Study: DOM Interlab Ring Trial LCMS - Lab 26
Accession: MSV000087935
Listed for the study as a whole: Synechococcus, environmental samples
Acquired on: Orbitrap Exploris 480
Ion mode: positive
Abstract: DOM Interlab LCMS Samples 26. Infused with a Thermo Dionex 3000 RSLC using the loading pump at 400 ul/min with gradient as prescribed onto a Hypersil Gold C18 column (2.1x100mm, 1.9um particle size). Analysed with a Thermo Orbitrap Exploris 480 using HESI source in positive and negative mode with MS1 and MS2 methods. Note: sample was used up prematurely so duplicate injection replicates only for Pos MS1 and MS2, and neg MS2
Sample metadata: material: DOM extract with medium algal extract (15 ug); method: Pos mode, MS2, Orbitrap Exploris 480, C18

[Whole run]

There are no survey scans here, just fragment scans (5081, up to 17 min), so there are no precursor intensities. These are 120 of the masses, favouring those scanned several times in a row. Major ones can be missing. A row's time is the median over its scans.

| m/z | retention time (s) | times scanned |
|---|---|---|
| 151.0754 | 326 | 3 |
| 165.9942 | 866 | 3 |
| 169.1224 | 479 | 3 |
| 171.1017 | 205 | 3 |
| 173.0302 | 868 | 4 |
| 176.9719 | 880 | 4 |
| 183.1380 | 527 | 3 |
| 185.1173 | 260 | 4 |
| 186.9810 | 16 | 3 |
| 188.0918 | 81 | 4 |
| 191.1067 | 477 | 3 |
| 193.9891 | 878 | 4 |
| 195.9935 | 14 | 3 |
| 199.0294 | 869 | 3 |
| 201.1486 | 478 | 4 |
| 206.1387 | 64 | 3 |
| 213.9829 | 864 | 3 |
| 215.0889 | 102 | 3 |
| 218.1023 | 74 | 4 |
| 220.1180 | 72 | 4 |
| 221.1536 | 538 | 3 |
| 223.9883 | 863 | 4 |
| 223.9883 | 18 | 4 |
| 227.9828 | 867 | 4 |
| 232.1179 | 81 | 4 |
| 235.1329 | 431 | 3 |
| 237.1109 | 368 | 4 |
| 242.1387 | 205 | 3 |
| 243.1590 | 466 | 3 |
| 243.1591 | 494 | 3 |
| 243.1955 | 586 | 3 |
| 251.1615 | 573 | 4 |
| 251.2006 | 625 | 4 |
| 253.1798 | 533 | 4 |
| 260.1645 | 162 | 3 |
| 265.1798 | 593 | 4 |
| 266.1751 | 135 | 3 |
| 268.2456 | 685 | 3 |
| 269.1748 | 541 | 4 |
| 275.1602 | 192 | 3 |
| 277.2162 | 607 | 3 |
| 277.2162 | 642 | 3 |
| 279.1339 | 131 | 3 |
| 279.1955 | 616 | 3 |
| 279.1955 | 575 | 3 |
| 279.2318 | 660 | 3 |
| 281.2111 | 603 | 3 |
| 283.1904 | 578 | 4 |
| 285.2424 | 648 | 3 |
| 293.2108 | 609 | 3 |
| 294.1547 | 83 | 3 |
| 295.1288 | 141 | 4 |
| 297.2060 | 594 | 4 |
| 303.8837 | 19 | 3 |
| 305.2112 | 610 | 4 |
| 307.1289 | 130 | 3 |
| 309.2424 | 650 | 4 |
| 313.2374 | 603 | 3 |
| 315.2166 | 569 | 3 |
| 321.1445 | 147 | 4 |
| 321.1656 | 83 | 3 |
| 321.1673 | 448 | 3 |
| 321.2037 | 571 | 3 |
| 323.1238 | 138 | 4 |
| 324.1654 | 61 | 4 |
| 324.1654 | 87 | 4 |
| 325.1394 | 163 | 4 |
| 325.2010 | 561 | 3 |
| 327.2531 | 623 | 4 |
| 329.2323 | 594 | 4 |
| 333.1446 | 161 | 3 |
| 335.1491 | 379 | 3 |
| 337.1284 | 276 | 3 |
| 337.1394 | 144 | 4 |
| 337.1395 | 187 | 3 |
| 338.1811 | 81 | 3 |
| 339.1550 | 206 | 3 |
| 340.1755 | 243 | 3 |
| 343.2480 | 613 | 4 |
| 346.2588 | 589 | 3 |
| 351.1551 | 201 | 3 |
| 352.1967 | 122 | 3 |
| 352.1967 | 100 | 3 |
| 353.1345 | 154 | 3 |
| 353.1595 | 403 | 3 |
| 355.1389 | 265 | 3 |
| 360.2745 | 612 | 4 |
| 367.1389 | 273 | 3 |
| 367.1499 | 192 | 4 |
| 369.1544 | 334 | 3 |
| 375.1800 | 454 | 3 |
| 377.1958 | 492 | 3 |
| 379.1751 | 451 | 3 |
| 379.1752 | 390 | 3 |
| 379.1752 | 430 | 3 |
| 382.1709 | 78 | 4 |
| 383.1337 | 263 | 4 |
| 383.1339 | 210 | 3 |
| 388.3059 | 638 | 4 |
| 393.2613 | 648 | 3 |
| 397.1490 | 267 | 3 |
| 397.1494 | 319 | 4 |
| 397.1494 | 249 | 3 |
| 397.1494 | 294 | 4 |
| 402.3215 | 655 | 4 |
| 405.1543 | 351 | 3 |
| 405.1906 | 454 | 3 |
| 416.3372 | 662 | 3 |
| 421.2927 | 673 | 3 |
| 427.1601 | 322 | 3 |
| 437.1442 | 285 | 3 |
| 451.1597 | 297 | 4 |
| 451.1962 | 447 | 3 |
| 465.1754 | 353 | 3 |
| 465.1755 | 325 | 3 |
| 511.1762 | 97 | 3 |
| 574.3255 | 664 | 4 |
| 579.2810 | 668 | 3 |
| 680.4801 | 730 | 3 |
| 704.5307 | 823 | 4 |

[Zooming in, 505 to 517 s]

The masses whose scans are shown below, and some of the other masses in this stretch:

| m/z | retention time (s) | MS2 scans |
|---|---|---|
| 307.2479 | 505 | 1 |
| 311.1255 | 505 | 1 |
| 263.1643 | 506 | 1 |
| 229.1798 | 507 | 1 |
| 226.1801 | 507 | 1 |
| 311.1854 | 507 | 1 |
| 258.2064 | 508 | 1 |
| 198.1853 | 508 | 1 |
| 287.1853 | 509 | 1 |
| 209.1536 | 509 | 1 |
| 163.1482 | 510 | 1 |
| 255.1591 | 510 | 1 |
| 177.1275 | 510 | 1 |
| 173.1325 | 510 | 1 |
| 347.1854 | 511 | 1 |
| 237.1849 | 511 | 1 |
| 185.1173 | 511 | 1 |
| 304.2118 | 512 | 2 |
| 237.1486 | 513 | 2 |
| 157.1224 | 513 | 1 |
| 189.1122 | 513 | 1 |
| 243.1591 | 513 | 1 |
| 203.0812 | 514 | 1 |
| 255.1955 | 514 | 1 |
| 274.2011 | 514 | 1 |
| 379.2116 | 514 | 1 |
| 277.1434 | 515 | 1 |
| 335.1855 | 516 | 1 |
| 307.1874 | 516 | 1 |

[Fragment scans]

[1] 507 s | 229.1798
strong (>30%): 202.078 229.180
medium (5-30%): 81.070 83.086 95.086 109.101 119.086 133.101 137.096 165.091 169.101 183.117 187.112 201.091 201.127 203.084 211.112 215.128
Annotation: Likely formula C13H24O3 ([M+H]+, ion C13H25O3+).

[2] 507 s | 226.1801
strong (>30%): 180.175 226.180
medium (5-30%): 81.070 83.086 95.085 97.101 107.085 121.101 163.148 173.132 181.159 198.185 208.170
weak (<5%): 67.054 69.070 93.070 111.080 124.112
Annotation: The ion is C13H24NO2+. Estimated probability 1.00.
Ranked candidates: 13-amino-13-oxotridecanoic acid, NC(=O)CCCCCCCCCCCC(=O)O as [M+H-H2O]+ (in silico) (0.09); azacyclotetradecane-2,14-dione, O=C1CCCCCCCCCCCC(=O)N1 as [M+H]+ (0.03); 12-(methylamino)-12-oxododecanoic acid, CNC(=O)CCCCCCCCCCC(=O)O as [M+H-H2O]+ (0.03); something else (0.85)
Assigned peaks: 67.054: C5H7+ (C8H17NO2 lost); 69.070: C5H9+ (C8H15NO2 lost); 81.070: C6H9+ (C7H15NO2 lost); 83.086: C6H11+ (C7H13NO2 lost); 93.070: C7H9+ (C6H15NO2 lost); 95.085: C7H11+ (C6H13NO2 lost); 97.101: C7H13+ (C6H11NO2 lost); 107.085: C8H11+ (C5H13NO2 lost); 111.080: C7H11O+ (C6H13NO lost); 121.101: C9H13+ (C4H11NO2 lost); 124.112: C8H14N+ (C5H10O2 lost); 163.148: C12H19+ (CH5NO2 lost); 173.132: C13H17+ (2 H2O + NH3 lost); 180.175: C12H22N+ (CH2O2 lost); 181.159: C12H21O+ (CH3NO lost); 198.185: C12H24NO+ (CO lost); 208.170: C13H22NO+ (H2O lost); 226.180: precursor

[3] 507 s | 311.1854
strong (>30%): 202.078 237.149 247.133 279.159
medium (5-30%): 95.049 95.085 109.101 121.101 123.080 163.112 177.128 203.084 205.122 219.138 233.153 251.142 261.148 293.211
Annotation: Likely formula C17H26O5 ([M+H]+, ion C17H27O5+). Estimated probability 0.86.
Assigned peaks: 95.049: C6H7O+; 95.085: C7H11+; 109.101: C8H13+; 121.101: C9H13+ (C8H14O5 lost); 123.080: C8H11O+ (C9H16O4 lost); 163.112: C11H15O+ (C6H12O4 lost); 177.128: C12H17O+ (C5H10O4 lost); 205.122: C13H17O2+ (C4H10O3 lost); 219.138: C14H19O2+ (C3H8O3 lost); 233.153: C15H21O2+ (C2H6O3 lost); 237.149: C14H21O3+ (C3H6O2 lost); 247.133: C15H19O3+; 261.148: C16H21O3+; 279.159: C16H23O4+ (CH4O lost)

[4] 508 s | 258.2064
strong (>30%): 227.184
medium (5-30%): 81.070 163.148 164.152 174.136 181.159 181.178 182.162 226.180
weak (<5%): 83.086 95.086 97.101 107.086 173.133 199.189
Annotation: The ion is C14H28NO3+. A better scan would help confirm this. Much of the strong signal is not assigned to this ion.

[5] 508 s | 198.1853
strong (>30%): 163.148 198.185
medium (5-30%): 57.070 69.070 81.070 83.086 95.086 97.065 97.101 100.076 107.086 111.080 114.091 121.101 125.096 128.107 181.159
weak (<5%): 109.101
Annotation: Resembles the [M+H-H2O]+ spectrum of 12-Hydroxy lauric acid (O=C(O)CCCCCCCCCCCO, m/z 199.1693); the precursor differs by +HN -O. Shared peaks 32, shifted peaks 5. Ion formula C12H24NO+. Suggests O replaced by NH (such as acid to amide).
Assigned peaks: 57.070: C4H9+ (C8H15NO lost); 69.070: C5H9+ (C7H15NO lost); 81.070: C6H9+ (C6H15NO lost); 83.086: C6H11+ (C6H13NO lost); 95.086: C7H11+ (C5H13NO lost); 97.065: C6H9O+ (C6H15N lost); 97.101: C7H13+ (C5H11NO lost); 100.076: C5H10NO+ (C7H14 lost); 107.086: C8H11+; 109.101: C8H13+ (C4H11NO lost); 111.080: C7H11O+ (C5H13N lost); 114.091: C6H12NO+ (C6H12 lost); 121.101: C9H13+; 125.096: C8H13O+ (C4H11N lost); 128.107: C7H14NO+ (C5H10 lost); 163.148: C12H19+ (H2O + NH3 lost); 181.159: C12H21O+ (NH3 lost); 198.185: precursor

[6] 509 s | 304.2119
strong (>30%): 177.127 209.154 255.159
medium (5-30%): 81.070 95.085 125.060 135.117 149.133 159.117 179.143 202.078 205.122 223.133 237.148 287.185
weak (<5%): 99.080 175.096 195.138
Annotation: The ion is C15H30NO5+. Estimated probability 1.00.
Assigned peaks: 81.070: C6H9+; 95.085: C7H11+; 99.080: C6H11O+; 125.060: C7H9O2+; 135.117: C10H15+; 149.133: C11H17+; 159.117: C12H15+; 175.096: C8H15O4+ (C7H15NO lost); 177.127: C12H17O+; 179.143: C12H19O+; 195.138: C12H19O2+; 205.122: C13H17O2+; 209.154: C13H21O2+; 223.133: C13H19O3+; 237.148: C14H21O3+; 255.159: C14H23O4+; 287.185: C15H27O5+ (NH3 lost)

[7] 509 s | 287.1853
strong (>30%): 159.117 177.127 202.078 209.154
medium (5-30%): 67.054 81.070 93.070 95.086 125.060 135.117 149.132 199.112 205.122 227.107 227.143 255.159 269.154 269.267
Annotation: Tentative composition C15H27O5+. Estimated probability 0.56.
Assigned peaks: 67.054: C5H7+; 81.070: C6H9+; 93.070: C7H9+ (C8H18O5 lost); 95.086: C7H11+ (C8H16O5 lost); 125.060: C7H9O2+ (C8H18O3 lost); 135.117: C10H15+ (C5H12O5 lost); 149.132: C11H17+ (C4H10O5 lost); 159.117: C12H15+; 177.127: C12H17O+; 199.112: C14H15O+; 205.122: C13H17O2+; 209.154: C13H21O2+ (C2H6O3 lost); 255.159: C14H23O4+ (CH4O lost)

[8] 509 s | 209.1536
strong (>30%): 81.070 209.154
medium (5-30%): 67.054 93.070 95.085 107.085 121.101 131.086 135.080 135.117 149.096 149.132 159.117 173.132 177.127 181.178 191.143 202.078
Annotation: The ion is C13H21O2+. Estimated probability 1.00.
Assigned peaks: 67.054: C5H7+ (C8H14O2 lost); 81.070: C6H9+ (C7H12O2 lost); 93.070: C7H9+ (C6H12O2 lost); 95.085: C7H11+ (C6H10O2 lost); 107.085: C8H11+ (C5H10O2 lost); 121.101: C9H13+ (C4H8O2 lost); 131.086: C10H11+; 135.080: C9H11O+ (C4H10O lost); 135.117: C10H15+ (C3H6O2 lost); 149.096: C10H13O+ (C3H8O lost); 149.132: C11H17+ (C2H4O2 lost); 159.117: C12H15+; 173.132: C13H17+ (2 H2O lost); 177.127: C12H17O+ (CH4O lost); 191.143: C13H19O+ (H2O lost); 209.154: precursor

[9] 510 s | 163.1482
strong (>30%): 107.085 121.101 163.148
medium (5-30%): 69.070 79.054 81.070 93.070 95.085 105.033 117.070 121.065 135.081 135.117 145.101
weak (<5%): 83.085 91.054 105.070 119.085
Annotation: The ion is C12H19+. May be an in-source fragment. Estimated probability 1.00.
Assigned peaks: 69.070: C5H9+ (C7H10 lost); 79.054: C6H7+ (C6H12 lost); 81.070: C6H9+ (C6H10 lost); 83.085: C6H11+ (C6H8 lost); 91.054: C7H7+ (C5H12 lost); 93.070: C7H9+ (C5H10 lost); 95.085: C7H11+ (C5H8 lost); 105.070: C8H9+ (C4H10 lost); 107.085: C8H11+ (C4H8 lost); 119.085: C9H11+ (C3H8 lost); 121.101: C9H13+ (C3H6 lost); 135.117: C10H15+ (C2H4 lost); 163.148: precursor

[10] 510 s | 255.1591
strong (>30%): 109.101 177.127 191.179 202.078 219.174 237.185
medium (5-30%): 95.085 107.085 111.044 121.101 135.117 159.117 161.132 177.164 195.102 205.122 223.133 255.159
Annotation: Likely formula C14H22O4 ([M+H]+, ion C14H23O4+). Estimated probability 0.71.
Assigned peaks: 95.085: C7H11+ (C7H12O4 lost); 107.085: C8H11+ (C6H12O4 lost); 109.101: C8H13+ (C6H10O4 lost); 111.044: C6H7O2+ (C8H16O2 lost); 121.101: C9H13+ (C5H10O4 lost); 135.117: C10H15+ (C4H8O4 lost); 159.117: C12H15+; 161.132: C12H17+ (C2H6O4 lost); 177.127: C12H17O+ (C2H6O3 lost); 177.164: C13H21+ (CH2O4 lost); 195.102: C11H15O3+ (C3H8O lost); 205.122: C13H17O2+; 223.133: C13H19O3+ (CH4O lost); 255.159: precursor

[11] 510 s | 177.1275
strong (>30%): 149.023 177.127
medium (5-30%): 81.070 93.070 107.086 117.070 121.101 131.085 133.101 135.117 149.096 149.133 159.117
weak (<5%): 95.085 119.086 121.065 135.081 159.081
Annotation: The ion is C12H17O+. Estimated probability 1.00.
Assigned peaks: 81.070: C6H9+ (C6H8O lost); 93.070: C7H9+ (C5H8O lost); 95.085: C7H11+ (C5H6O lost); 107.086: C8H11+ (C4H6O lost); 117.070: C9H9+ (C3H8O lost); 119.086: C9H11+ (C3H6O lost); 121.065: C8H9O+ (C4H8 lost); 121.101: C9H13+ (C3H4O lost); 131.085: C10H11+ (C2H6O lost); 133.101: C10H13+ (C2H4O lost); 135.081: C9H11O+ (C3H6 lost); 135.117: C10H15+ (C2H2O lost); 149.096: C10H13O+ (C2H4 lost); 149.133: C11H17+ (CO lost); 159.117: C12H15+ (H2O lost); 177.127: precursor

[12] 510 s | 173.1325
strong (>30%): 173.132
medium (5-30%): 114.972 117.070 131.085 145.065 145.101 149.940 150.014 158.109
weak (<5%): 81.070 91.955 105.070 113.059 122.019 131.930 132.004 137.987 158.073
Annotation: The ion is C13H17+.

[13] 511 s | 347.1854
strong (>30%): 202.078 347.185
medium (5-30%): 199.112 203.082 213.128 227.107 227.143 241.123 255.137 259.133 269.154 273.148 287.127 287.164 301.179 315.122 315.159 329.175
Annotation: Likely formula C20H26O5 ([M+H]+, ion C20H27O5+). Estimated probability 0.84.
Assigned peaks: 199.112: C14H15O+ (C6H12O4 lost); 213.128: C15H17O+ (C5H10O4 lost); 227.107: C15H15O2+ (C5H12O3 lost); 227.143: C16H19O+ (C4H8O4 lost); 241.123: C16H17O2+ (C4H10O3 lost); 255.137: C17H19O2+ (C3H8O3 lost); 259.133: C16H19O3+ (C4H8O2 lost); 269.154: C18H21O2+ (C2H6O3 lost); 273.148: C17H21O3+ (C3H6O2 lost); 287.164: C18H23O3+ (C2H4O2 lost); 301.179: C19H25O3+ (CH2O2 lost); 315.159: C19H23O4+ (CH4O lost); 329.175: C20H25O4+ (H2O lost); 347.185: precursor

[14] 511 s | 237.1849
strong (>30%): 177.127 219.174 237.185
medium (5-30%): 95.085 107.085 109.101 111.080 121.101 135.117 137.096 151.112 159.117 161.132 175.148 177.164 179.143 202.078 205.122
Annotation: The ion is C15H25O2+. Estimated probability 1.00.
Assigned peaks: 95.085: C7H11+ (C8H14O2 lost); 107.085: C8H11+ (C7H14O2 lost); 109.101: C8H13+ (C7H12O2 lost); 111.080: C7H11O+ (C8H14O lost); 121.101: C9H13+ (C6H12O2 lost); 135.117: C10H15+ (C5H10O2 lost); 137.096: C9H13O+ (C6H12O lost); 151.112: C10H15O+ (C5H10O lost); 159.117: C12H15+; 161.132: C12H17+ (C3H8O2 lost); 175.148: C13H19+ (C2H6O2 lost); 177.127: C12H17O+ (C3H8O lost); 177.164: C13H21+ (C2H4O2 lost); 179.143: C12H19O+ (C3H6O lost); 219.174: C15H23O+ (H2O lost); 237.185: precursor

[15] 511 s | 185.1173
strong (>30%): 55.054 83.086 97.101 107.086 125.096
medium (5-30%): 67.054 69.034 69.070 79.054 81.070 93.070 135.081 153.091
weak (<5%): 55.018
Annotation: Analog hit: Azelaic acid | O=C(O)CCCCCCCC(=O)O | [M+H-H2O]+ | delta +14.0157 | +CH2. 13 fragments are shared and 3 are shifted. Ion formula C10H17O3+. Probably one more CH2 (methylated form or homolog); the site is not known. The scaffold is a hypothesis.
Assigned peaks: 55.018: C3H3O+ (C7H14O2 lost); 55.054: C4H7+ (C6H10O3 lost); 67.054: C5H7+ (C5H10O3 lost); 69.034: C4H5O+ (C6H12O2 lost); 69.070: C5H9+ (C5H8O3 lost); 79.054: C6H7+ (C4H10O3 lost); 81.070: C6H9+ (C4H8O3 lost); 83.086: C6H11+ (C4H6O3 lost); 93.070: C7H9+ (C3H8O3 lost); 97.101: C7H13+ (C3H4O3 lost); 107.086: C8H11+ (C2H6O3 lost); 125.096: C8H13O+ (C2H4O2 lost); 135.081: C9H11O+

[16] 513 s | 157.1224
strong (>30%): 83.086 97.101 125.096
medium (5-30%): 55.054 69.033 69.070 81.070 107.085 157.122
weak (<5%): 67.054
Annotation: The ion is C9H17O2+. Estimated probability 1.00.
Assigned peaks: 55.054: C4H7+ (C5H10O2 lost); 67.054: C5H7+ (C4H10O2 lost); 69.033: C4H5O+ (C5H12O lost); 69.070: C5H9+ (C4H8O2 lost); 81.070: C6H9+ (C3H8O2 lost); 83.086: C6H11+ (C3H6O2 lost); 97.101: C7H13+ (C2H4O2 lost); 107.085: C8H11+; 125.096: C8H13O+ (CH4O lost); 157.122: precursor

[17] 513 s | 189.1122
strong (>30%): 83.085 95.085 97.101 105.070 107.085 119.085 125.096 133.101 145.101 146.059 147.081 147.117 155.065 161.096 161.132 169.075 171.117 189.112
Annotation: Tentative composition C9H17O4+.

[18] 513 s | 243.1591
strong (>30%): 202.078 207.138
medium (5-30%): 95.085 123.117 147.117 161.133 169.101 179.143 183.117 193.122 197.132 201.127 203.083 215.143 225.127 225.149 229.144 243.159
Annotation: Likely formula C13H22O4 ([M+H]+, ion C13H23O4+). Estimated probability 0.82.
Assigned peaks: 95.085: C7H11+ (C6H12O4 lost); 123.117: C9H15+ (C4H8O4 lost); 147.117: C11H15+; 161.133: C12H17+; 179.143: C12H19O+ (CH2O2 + H2O lost); 193.122: C12H17O2+; 207.138: C13H19O2+ (2 H2O lost); 225.149: C13H21O3+ (H2O lost); 229.144: C12H21O4+ (CH2 lost); 243.159: precursor

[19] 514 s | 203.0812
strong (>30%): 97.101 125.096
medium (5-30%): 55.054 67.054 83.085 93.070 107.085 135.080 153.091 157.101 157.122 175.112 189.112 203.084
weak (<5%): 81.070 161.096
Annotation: Fragments with one fitting formula: 135.080 C9H11O+, 125.096 C8H13O+, 107.085 C8H11+, 97.101 C7H13+, 93.070 C7H9+, 83.085 C6H11+, 67.054 C5H7+, 55.054 C4H7+.

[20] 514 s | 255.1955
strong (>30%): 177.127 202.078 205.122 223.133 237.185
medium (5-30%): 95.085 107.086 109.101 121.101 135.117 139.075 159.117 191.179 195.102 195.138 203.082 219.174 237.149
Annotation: Likely formula C15H26O3 ([M+H]+, ion C15H27O3+). Estimated probability 0.74.
Assigned peaks: 95.085: C7H11+ (C8H16O3 lost); 107.086: C8H11+ (C7H16O3 lost); 109.101: C8H13+ (C7H14O3 lost); 121.101: C9H13+ (C6H14O3 lost); 135.117: C10H15+ (C5H12O3 lost); 139.075: C8H11O2+ (C7H16O lost); 159.117: C12H15+; 177.127: C12H17O+; 191.179: C14H23+ (CH2O2 + H2O lost); 195.138: C12H19O2+ (C3H8O lost); 219.174: C15H23O+ (2 H2O lost); 237.185: C15H25O2+ (H2O lost)

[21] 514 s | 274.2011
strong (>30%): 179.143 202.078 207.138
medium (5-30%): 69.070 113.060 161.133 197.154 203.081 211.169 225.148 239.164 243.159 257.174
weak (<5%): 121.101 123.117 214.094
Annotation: Likely formula C14H24O4 ([M+NH4]+, ion C14H28NO4+). Estimated probability 0.99.
Assigned peaks: 69.070: C5H9+; 113.060: C6H9O2+ (C8H19NO2 lost); 121.101: C9H13+; 123.117: C9H15+ (C5H13NO4 lost); 161.133: C12H17+; 179.143: C12H19O+; 197.154: C12H21O2+ (C2H7NO2 lost); 207.138: C13H19O2+; 211.169: C13H23O2+ (CH5NO2 lost); 225.148: C13H21O3+; 239.164: C14H23O3+ (H2O + NH3 lost); 243.159: C13H23O4+ (CH5N lost); 257.174: C14H25O4+ (NH3 lost)

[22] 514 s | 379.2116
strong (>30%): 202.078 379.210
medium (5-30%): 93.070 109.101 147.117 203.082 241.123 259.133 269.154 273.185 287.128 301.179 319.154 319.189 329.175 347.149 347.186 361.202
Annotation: Likely formula C21H30O6 ([M+H]+, ion C21H31O6+). Estimated probability 0.71.
Assigned peaks: 93.070: C7H9+; 109.101: C8H13+; 147.117: C11H15+; 259.133: C16H19O3+ (C5H12O3 lost); 269.154: C18H21O2+; 273.185: C18H25O2+ (C3H6O4 lost); 301.179: C19H25O3+ (C2H6O3 lost); 319.154: C18H23O5+ (C3H8O lost); 329.175: C20H25O4+; 347.186: C20H27O5+ (CH4O lost); 361.202: C21H29O5+ (H2O lost); 379.210: precursor

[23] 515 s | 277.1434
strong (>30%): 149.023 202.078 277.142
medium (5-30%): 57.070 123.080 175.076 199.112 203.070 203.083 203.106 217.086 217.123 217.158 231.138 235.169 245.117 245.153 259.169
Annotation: Likely formula C16H20O4 ([M+H]+, ion C16H21O4+). Estimated probability 0.85.
Assigned peaks: 57.070: C4H9+; 123.080: C8H11O+ (C8H10O3 lost); 149.023: C8H5O3+ (C8H16O lost); 175.076: C11H11O2+ (C5H10O2 lost); 199.112: C14H15O+ (C2H6O3 lost); 203.106: C13H15O2+ (C3H6O2 lost); 217.086: C13H13O3+ (C3H8O lost); 217.123: C14H17O2+ (C2H4O2 lost); 231.138: C15H19O2+ (CH2O2 lost); 245.117: C15H17O3+ (CH4O lost); 277.142: precursor

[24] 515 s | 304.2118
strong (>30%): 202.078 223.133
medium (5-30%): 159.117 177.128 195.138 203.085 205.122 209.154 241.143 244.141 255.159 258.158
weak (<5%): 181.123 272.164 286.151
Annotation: The ion is C15H30NO5+. A better scan would help confirm this.

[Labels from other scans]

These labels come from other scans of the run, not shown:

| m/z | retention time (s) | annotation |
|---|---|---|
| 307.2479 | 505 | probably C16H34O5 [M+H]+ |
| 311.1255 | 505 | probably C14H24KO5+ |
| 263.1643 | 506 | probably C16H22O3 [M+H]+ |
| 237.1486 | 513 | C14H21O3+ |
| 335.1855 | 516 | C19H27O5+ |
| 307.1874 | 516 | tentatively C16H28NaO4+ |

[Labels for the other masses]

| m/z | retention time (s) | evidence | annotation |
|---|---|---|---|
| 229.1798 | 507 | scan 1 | probably C13H24O3 [M+H]+ |
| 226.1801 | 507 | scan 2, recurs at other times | C13H24NO2+ (perhaps background, or a peak's tail) |
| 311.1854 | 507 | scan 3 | probably C17H26O5 [M+H]+ |
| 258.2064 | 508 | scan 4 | probably C14H28NO3+ (the spectrum may be mixed) |
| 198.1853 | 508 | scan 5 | C12H24NO+ |
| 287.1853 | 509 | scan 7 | tentatively C15H27O5+ |
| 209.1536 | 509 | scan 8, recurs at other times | C13H21O2+ (perhaps background, or a peak's tail) |
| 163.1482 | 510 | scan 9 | C12H19+ |
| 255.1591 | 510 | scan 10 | probably C14H22O4 [M+H]+ |
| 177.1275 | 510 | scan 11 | C12H17O+ |
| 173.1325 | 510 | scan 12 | probably C13H17+ |
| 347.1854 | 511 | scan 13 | probably C20H26O5 [M+H]+ |
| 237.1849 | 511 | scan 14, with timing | probably [M+H-H2O]+ of the molecule that gives 255.1955 (C15H26O3) |
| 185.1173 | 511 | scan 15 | C10H17O3+ |
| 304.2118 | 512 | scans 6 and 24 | C15H30NO5+ |
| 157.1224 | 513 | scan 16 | C9H17O2+ |
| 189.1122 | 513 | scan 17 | tentatively C9H17O4+ |
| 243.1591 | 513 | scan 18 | probably C13H22O4 [M+H]+ |
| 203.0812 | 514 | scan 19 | unassigned |
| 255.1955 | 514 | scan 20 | probably C15H26O3 [M+H]+ |
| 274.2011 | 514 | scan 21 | probably C14H24O4 [M+NH4]+ |
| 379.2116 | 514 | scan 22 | probably C21H30O6 [M+H]+ |
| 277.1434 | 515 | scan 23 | probably C16H20O4 [M+H]+ |

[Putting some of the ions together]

- At 514 s, 2 masses probably come from one molecule, C15H26O3: 255.1955 [M+H]+ and 237.1849 [M+H-H2O]+.